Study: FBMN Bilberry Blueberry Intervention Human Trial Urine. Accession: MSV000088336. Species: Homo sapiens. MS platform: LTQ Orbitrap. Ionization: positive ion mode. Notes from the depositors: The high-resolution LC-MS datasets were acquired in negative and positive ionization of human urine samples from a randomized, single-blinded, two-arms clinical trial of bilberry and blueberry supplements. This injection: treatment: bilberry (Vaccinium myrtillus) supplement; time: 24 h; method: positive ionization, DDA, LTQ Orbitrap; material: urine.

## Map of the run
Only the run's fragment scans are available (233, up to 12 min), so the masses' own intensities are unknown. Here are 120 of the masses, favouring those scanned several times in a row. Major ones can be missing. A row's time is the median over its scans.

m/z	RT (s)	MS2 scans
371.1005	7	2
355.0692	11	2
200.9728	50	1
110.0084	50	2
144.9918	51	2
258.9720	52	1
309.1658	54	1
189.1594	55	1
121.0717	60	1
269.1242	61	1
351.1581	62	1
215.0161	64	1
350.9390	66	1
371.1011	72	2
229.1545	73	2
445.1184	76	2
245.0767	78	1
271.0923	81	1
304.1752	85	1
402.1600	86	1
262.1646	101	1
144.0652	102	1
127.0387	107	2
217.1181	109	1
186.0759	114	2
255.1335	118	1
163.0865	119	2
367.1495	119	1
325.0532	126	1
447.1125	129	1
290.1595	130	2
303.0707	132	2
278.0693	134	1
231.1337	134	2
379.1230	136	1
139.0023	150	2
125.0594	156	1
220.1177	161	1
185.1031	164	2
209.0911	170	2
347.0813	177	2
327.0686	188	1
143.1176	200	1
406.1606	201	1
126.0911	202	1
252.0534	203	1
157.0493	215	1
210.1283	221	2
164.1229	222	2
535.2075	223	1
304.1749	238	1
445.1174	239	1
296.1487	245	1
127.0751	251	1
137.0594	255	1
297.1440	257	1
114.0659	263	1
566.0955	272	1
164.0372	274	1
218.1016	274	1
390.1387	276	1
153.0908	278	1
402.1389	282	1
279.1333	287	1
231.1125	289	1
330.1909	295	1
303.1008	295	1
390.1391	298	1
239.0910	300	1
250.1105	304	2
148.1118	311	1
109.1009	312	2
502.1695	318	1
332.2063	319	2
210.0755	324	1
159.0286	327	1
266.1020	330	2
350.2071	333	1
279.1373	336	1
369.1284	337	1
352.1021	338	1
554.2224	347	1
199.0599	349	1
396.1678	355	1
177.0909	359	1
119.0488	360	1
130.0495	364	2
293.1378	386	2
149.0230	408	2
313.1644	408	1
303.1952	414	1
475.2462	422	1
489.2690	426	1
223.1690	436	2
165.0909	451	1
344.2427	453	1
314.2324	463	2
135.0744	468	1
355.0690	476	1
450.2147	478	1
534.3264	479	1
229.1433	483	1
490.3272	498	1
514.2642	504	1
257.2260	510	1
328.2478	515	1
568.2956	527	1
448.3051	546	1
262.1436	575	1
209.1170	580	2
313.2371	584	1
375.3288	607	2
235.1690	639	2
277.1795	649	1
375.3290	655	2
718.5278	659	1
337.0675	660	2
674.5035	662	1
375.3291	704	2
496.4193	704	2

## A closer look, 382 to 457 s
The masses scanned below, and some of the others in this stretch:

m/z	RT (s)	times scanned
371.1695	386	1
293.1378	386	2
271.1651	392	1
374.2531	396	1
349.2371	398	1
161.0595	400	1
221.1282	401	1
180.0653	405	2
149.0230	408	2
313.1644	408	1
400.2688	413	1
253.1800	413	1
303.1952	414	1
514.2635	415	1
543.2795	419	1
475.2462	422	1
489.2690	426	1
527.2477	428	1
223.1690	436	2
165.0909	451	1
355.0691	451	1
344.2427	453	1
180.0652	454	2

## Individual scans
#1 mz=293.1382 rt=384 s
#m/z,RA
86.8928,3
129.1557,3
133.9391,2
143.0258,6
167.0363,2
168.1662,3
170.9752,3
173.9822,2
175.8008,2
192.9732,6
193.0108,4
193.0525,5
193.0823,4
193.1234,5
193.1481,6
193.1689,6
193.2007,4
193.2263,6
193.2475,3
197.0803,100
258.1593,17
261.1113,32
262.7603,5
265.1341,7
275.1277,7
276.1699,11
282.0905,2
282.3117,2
Best ion formula, uncertain: C16H21O5+.
Peak assignments:
- 275.1277 C16H19O4+ (loss of H2O)
- 261.1113 C15H17O4+ (loss of CH4O)
- 197.0803 C10H13O4+ (loss of C6H8O)

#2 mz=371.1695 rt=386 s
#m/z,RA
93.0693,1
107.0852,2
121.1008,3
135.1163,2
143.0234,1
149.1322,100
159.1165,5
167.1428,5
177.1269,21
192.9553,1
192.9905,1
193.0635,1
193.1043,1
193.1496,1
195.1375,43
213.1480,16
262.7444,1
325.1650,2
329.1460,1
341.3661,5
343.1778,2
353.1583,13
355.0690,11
C18H27O8+; most likely C18H26O8 as [M+H]+. No structure assigned.
Peak assignments:
- 353.1583 C18H25O7+ (loss of H2O)
- 213.1480 C12H21O3+
- 195.1375 C12H19O2+
- 177.1269 C12H17O+
- 167.1428 C11H19O+
- 159.1165 C12H15+
- 149.1322 C11H17+

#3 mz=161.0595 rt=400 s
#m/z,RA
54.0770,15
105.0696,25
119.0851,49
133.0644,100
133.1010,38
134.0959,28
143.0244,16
Composition C10H9O2+; not identified further. Some main peaks are unassigned, so the spectrum may be mixed.

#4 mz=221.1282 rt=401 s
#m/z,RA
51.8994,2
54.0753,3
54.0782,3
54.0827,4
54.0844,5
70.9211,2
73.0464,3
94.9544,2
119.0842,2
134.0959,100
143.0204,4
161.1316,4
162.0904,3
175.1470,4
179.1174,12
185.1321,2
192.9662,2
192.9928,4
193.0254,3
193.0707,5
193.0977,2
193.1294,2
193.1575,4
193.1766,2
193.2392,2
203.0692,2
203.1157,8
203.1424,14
C12H17N2O2+; most likely C12H16N2O2 as [M+H]+. No structure assigned.
Peak assignments:
- 179.1174 C10H15N2O+ (loss of C2H2O)
- 134.0959 C9H12N+ (loss of C3H5NO2)

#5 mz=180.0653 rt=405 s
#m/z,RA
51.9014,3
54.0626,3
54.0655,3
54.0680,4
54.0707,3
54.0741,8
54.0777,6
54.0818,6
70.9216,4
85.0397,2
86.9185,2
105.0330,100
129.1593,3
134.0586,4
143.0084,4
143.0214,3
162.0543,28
Tentatively Hippuric acid, O=C(O)CNC(=O)c1ccccc1 or a related isomer (C9H9NO3, [M+H]+). This scan alone may not settle the call.
Peak assignments:
- 162.0543 C9H8NO2+ (loss of H2O)
- 105.0330 C7H5O+ (loss of C2H5NO2)
Structure candidates for C9H9NO3 [M+H]+, most likely first:
- Hippuric acid, O=C(O)CNC(=O)c1ccccc1, p=17%
- none of these, p=83%

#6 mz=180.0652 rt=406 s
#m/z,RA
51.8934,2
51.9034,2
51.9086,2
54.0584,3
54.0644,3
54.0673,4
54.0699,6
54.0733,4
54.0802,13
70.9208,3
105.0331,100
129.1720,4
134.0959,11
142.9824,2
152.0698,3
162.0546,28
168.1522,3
C9H10NO3+; most likely C9H9NO3 as [M+H]+. No structure assigned. This scan alone may not settle the call.
Peak assignments:
- 162.0546 C9H8NO2+ (loss of H2O)
- 105.0331 C7H5O+ (loss of C2H5NO2)
Structure candidates for C9H9NO3 [M+H]+, most likely first:
- Hippuric acid, O=C(O)CNC(=O)c1ccccc1, p=35%
- none of these, p=65%

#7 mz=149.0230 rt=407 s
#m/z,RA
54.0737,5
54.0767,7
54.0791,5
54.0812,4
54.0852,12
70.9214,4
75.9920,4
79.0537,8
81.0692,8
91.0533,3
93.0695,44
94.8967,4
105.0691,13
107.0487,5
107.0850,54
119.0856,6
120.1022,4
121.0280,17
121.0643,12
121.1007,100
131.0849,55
Best ion formula, uncertain: C8H5O3+. This scan alone may not settle the call. Some main peaks are unassigned, so the spectrum may be mixed.

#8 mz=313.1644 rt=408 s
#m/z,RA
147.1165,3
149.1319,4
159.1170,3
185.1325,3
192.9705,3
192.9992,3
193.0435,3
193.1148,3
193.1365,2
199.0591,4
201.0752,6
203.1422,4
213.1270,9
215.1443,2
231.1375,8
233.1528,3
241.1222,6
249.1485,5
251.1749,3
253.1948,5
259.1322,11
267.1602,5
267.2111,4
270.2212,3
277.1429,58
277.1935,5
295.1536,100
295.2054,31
C16H25O6+; most likely C16H24O6 as [M+H]+. No structure assigned.
Peak assignments:
- 295.1536 C16H23O5+ (loss of H2O)
- 277.1429 C16H21O4+ (loss of 2 H2O)
- 259.1322 C16H19O3+ (loss of 3 H2O)
- 249.1485 C15H21O3+ (loss of CH2O2 + H2O)
- 241.1222 C16H17O2+
- 231.1375 C15H19O2+
- 213.1270 C15H17O+
- 201.0752 C9H13O5+
- 149.1319 C11H17+

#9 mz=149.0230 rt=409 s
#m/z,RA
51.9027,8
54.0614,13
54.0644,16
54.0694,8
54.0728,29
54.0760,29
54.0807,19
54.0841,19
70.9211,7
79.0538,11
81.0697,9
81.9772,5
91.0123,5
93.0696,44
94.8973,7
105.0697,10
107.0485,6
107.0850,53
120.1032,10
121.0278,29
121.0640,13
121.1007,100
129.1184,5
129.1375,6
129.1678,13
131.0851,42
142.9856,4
Best ion formula, uncertain: C8H5O3+. This scan alone may not settle the call. Some main peaks are unassigned, so the spectrum may be mixed.

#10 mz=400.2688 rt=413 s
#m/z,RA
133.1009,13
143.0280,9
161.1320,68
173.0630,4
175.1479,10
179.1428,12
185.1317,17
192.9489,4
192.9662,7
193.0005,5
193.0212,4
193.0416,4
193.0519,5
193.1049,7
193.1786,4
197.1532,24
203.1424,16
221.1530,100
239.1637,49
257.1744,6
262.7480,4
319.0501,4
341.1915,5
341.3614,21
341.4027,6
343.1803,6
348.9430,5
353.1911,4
Composition C21H38NO6+; not identified further. Likely class: Fatty Acyls.
Peak assignments:
- 257.1744 C14H25O4+
- 239.1637 C14H23O3+
- 221.1530 C14H21O2+
- 203.1424 C14H19O+
- 197.1532 C12H21O2+
- 185.1317 C14H17+
- 179.1428 C12H19O+
- 175.1479 C13H19+
- 161.1320 C12H17+
- 133.1009 C10H13+

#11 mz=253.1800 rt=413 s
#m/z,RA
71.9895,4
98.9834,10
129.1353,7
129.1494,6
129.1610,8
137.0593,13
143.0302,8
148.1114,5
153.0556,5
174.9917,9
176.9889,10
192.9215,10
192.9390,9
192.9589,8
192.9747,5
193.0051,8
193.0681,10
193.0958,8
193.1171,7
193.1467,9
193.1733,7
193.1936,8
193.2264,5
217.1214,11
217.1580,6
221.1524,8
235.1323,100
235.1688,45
Best ion formula, uncertain: C15H25O3+. Some main peaks are unassigned, so the spectrum may be mixed.

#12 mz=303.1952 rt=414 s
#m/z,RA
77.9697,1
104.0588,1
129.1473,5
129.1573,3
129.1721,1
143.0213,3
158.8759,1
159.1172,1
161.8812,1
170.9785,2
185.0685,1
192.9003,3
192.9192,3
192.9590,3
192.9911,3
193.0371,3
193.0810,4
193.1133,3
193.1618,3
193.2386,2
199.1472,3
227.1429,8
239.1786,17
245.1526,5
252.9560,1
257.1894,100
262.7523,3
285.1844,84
C19H27O3+; most likely C19H26O3 as [M+H]+. No structure assigned.
Peak assignments:
- 285.1844 C19H25O2+ (loss of H2O)
- 257.1894 C18H25O+ (loss of CH2O2)
- 245.1526 C16H21O2+ (loss of C3H6O)
- 239.1786 C18H23+ (loss of CH2O2 + H2O)
- 227.1429 C16H19O+ (loss of C3H8O2)

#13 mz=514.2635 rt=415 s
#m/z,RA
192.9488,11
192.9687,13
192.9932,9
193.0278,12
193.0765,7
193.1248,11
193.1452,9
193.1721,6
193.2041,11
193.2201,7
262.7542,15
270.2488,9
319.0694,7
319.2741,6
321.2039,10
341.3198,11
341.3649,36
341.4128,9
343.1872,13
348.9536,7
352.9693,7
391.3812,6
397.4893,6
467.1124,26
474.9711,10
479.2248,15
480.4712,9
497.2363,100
Neutral losses: NH3 to 497.2363, H2O + NH3 to 479.2248.

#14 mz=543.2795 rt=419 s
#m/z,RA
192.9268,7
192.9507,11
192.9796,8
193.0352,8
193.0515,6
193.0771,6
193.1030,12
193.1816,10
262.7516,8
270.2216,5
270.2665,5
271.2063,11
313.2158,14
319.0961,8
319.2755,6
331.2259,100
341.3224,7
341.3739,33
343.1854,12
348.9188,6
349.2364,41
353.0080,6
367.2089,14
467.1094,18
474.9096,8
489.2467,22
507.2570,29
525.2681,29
C27H43O11+; most likely C27H42O11 as [M+H]+. No structure assigned.
Peak assignments:
- 525.2681 C27H41O10+ (loss of H2O)
- 507.2570 C27H39O9+ (loss of 2 H2O)
- 489.2467 C27H37O8+ (loss of 3 H2O)
- 349.2364 C21H33O4+
- 331.2259 C21H31O3+
- 313.2158 C21H29O2+
Structure candidates for C27H42O11 [M+H]+, most likely first:
- Cortolone-3-glucuronide, CC12CC(OC3OC(C(=O)O)C(O)C(O)C3O)CCC1CCC1C2C(=O)CC2(C)C1CCC2(O)C(O)CO, p=29%
- CC12CCC(OC3OC(C(=O)O)C(O)C(O)C3O)CC1CCC1C2C(=O)CC2(C)C1CCC2(O)C(O)CO, p=13%
- none of these, p=58%

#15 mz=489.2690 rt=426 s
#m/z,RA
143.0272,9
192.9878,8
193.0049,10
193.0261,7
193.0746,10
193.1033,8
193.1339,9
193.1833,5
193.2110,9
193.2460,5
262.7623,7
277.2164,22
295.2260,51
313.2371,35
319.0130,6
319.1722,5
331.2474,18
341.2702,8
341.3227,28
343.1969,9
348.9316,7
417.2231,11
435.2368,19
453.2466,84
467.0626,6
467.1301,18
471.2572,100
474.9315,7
C24H41O10+; most likely C24H40O10 as [M+H]+. No structure assigned.
Peak assignments:
- 471.2572 C24H39O9+ (loss of H2O)
- 453.2466 C24H37O8+ (loss of 2 H2O)
- 435.2368 C24H35O7+ (loss of 3 H2O)
- 331.2474 C18H35O5+
- 313.2371 C18H33O4+
- 295.2260 C18H31O3+
- 277.2164 C18H29O2+

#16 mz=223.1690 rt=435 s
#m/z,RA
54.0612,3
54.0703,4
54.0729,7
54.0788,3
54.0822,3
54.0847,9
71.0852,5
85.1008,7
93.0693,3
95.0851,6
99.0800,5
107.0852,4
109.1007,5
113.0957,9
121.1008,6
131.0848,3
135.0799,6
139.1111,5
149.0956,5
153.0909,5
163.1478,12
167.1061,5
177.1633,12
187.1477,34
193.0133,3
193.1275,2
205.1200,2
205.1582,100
C14H23O2+; most likely C14H22O2 as [M+H]+. No structure assigned.
Peak assignments:
- 205.1582 C14H21O+ (loss of H2O)
- 187.1477 C14H19+ (loss of 2 H2O)
- 177.1633 C13H21+ (loss of CH2O2)
- 167.1061 C10H15O2+ (loss of C4H8)
- 163.1478 C12H19+ (loss of C2H4O2)
- 153.0909 C9H13O2+ (loss of C5H10)
- 149.0956 C10H13O+ (loss of C4H10O)
- 139.1111 C9H15O+ (loss of C5H8O)
- 135.0799 C9H11O+ (loss of C5H12O)
- 121.1008 C9H13+
- 113.0957 C7H13O+
- 109.1007 C8H13+
- 99.0800 C6H11O+
- 95.0851 C7H11+
- 85.1008 C6H13+
- 71.0852 C5H11+

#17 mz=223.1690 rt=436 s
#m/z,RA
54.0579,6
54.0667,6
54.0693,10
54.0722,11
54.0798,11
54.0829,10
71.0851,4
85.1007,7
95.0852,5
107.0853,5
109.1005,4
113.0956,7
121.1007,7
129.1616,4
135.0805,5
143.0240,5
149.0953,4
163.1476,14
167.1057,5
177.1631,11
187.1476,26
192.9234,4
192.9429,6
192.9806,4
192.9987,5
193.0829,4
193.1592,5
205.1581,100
C14H23O2+; most likely C14H22O2 as [M+H]+. No structure assigned.
Peak assignments:
- 205.1581 C14H21O+ (loss of H2O)
- 193.1592 C13H21O+ (loss of CH2O)
- 187.1476 C14H19+ (loss of 2 H2O)
- 177.1631 C13H21+ (loss of CH2O2)
- 167.1057 C10H15O2+ (loss of C4H8)
- 163.1476 C12H19+ (loss of C2H4O2)
- 135.0805 C9H11O+ (loss of C5H12O)
- 121.1007 C9H13+
- 113.0956 C7H13O+
- 109.1005 C8H13+
- 107.0853 C8H11+
- 95.0852 C7H11+
- 85.1007 C6H13+

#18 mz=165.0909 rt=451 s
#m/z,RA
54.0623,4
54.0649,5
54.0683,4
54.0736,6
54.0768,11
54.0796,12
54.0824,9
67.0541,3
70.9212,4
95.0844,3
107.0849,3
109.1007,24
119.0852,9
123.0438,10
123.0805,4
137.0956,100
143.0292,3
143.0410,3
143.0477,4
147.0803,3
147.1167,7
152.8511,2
Composition C10H13O2+; not identified further. This scan alone may not settle the call.
Peak assignments:
- 137.0956 C9H13O+ (loss of CO)
- 123.0438 C7H7O2+ (loss of C3H6)
- 119.0852 C9H11+ (loss of CH2O2)
- 109.1007 C8H13+ (loss of C2O2)

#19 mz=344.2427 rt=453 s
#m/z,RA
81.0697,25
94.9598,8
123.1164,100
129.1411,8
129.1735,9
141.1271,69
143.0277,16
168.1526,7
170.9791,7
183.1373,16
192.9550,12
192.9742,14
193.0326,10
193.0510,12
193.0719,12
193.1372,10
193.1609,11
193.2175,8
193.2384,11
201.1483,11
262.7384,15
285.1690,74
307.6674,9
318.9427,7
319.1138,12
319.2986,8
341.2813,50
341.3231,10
Composition C18H34NO5+; not identified further.
Peak assignments:
- 285.1690 C15H25O5+ (loss of C3H9N)
- 201.1483 C11H21O3+
- 183.1373 C11H19O2+
- 141.1271 C9H17O+
- 123.1164 C9H15+
- 81.0697 C6H9+

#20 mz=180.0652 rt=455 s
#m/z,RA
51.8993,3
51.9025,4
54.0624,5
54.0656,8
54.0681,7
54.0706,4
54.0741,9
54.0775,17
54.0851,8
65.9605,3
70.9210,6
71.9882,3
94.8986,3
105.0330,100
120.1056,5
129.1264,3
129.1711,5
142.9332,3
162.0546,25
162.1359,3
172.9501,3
Tentatively Hippuric acid, O=C(O)CNC(=O)c1ccccc1 or a related isomer (C9H9NO3, [M+H]+). Likely class: Benzene and substituted derivatives.
Peak assignments:
- 162.0546 C9H8NO2+ (loss of H2O)
- 105.0330 C7H5O+ (loss of C2H5NO2)
Structure candidates for C9H9NO3 [M+H]+, most likely first:
- Hippuric acid, O=C(O)CNC(=O)c1ccccc1, p=41%
- none of these, p=59%

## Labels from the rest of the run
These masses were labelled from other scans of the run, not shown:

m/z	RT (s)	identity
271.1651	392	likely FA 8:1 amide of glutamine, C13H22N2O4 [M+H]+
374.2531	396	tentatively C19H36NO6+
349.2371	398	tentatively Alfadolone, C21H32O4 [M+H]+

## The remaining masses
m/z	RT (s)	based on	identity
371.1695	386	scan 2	probably C18H26O8 [M+H]+
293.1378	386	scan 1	tentatively C16H21O5+
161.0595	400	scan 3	probably C10H9O2+ (the spectrum may be mixed)
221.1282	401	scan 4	probably C12H16N2O2 [M+H]+
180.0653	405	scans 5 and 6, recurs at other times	tentatively Hippuric acid or an isomer, C9H9NO3 [M+H]+ (perhaps background, or a peak's tail)
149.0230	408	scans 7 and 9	tentatively C8H5O3+ (the spectrum may be mixed)
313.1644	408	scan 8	probably C16H24O6 [M+H]+
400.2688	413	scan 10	C21H38NO6+
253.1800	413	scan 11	tentatively C15H25O3+ (the spectrum may be mixed)
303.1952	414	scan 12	probably C19H26O3 [M+H]+
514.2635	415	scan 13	not assigned
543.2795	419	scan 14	probably C27H42O11 [M+H]+
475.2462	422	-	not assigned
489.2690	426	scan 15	probably C24H40O10 [M+H]+
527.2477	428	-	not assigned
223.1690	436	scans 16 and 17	probably C14H22O2 [M+H]+
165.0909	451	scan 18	probably C10H13O2+
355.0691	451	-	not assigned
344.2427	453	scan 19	C18H34NO5+
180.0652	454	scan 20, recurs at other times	tentatively Hippuric acid or an isomer, C9H9NO3 [M+H]+ (perhaps background, or a peak's tail)